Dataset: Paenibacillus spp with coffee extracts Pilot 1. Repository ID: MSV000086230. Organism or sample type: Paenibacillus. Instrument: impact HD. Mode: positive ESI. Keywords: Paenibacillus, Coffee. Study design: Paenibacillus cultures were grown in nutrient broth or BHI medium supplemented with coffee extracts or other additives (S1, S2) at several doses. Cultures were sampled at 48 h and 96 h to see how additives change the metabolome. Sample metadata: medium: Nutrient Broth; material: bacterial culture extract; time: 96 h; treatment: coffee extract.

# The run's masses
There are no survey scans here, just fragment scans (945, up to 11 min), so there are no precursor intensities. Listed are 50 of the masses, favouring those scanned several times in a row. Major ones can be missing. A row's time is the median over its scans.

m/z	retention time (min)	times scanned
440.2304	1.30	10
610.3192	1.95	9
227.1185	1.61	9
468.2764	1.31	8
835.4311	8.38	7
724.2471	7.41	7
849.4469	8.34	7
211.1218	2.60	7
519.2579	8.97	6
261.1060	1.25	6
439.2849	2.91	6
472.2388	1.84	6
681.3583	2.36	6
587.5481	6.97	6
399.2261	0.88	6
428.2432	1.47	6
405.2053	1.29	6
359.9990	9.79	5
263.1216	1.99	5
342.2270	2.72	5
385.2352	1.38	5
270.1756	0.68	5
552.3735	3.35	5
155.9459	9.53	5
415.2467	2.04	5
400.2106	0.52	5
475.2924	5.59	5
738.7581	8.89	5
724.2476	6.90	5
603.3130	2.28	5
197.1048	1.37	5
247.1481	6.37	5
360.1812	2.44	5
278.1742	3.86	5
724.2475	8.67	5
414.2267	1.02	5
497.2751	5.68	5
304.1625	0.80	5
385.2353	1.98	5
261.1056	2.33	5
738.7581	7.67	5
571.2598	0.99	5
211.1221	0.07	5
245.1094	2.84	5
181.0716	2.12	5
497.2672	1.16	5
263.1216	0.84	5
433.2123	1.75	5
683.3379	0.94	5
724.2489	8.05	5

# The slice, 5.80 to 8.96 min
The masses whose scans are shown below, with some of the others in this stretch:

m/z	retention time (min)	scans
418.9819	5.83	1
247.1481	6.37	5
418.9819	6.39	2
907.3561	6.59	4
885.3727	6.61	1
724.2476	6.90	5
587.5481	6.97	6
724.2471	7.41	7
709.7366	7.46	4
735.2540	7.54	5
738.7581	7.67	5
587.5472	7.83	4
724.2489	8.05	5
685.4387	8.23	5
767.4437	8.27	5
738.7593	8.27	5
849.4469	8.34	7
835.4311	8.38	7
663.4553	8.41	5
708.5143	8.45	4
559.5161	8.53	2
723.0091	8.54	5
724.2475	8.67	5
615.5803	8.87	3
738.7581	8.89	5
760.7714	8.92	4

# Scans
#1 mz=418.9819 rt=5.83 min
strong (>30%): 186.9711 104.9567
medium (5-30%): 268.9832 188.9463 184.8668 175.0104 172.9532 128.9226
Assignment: Reads as inorganic or metal-containing ion.

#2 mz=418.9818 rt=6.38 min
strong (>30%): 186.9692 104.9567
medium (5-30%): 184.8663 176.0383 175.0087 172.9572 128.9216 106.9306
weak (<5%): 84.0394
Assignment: Reads as inorganic or metal-containing ion.

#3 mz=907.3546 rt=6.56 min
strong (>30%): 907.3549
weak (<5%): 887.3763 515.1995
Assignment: Best ion formula, uncertain: C42H60NaO20+. A better scan would help confirm this.

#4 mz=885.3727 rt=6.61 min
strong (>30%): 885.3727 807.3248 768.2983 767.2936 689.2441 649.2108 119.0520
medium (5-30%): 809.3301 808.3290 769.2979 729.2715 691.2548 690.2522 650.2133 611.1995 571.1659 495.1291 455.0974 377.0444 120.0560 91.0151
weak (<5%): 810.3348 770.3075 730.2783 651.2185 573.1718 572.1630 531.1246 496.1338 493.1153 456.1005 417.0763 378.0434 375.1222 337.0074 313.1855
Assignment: Best ion formula, uncertain: C42H61O20+. This ion alone may not settle the call.

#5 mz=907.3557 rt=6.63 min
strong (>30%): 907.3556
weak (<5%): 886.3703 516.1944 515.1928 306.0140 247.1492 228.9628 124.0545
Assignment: Best ion formula, uncertain: C42H60NaO20+. A better scan would help confirm this.

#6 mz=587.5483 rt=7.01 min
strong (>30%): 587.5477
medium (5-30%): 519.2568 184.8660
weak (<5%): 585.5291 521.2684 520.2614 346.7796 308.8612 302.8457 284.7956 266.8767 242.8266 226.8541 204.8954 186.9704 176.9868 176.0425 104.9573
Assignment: Reads as inorganic or metal-containing ion. A better scan would help confirm this.

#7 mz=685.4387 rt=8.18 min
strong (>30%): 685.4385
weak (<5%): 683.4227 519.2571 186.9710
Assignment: Best ion formula, uncertain: C42H63NaO4P+. This ion alone may not settle the call.

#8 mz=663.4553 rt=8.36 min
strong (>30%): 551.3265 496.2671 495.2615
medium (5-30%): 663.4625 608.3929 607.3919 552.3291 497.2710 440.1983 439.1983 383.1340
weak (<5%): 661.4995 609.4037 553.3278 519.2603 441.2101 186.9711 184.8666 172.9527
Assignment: Best ion formula, uncertain: C42H64O4P+. The call may need more than this one scan.

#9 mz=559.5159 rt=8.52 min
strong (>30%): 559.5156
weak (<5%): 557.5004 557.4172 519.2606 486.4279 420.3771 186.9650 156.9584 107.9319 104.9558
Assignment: Reads as inorganic or metal-containing ion. A better scan would help confirm this.

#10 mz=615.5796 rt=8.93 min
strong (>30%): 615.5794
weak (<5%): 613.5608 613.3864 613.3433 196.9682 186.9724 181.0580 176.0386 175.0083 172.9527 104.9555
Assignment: Reads as inorganic or metal-containing ion.

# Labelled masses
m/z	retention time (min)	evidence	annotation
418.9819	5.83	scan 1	probably an inorganic or metal-containing ion
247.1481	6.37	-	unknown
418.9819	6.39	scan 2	probably an inorganic or metal-containing ion
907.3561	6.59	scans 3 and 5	tentatively C42H60NaO20+
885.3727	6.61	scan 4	tentatively C42H61O20+
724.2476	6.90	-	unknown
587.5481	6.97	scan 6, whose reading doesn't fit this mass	unknown
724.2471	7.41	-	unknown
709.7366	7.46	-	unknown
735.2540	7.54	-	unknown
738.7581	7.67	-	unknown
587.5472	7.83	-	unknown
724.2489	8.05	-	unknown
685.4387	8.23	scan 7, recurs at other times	tentatively C42H63NaO4P+ (perhaps background, or a peak's tail)
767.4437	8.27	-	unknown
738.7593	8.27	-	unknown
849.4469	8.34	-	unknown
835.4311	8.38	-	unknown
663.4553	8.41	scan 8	tentatively C42H64O4P+
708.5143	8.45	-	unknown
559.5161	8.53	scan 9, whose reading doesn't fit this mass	unknown
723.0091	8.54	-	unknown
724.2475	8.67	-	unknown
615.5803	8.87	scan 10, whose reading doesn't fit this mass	unknown
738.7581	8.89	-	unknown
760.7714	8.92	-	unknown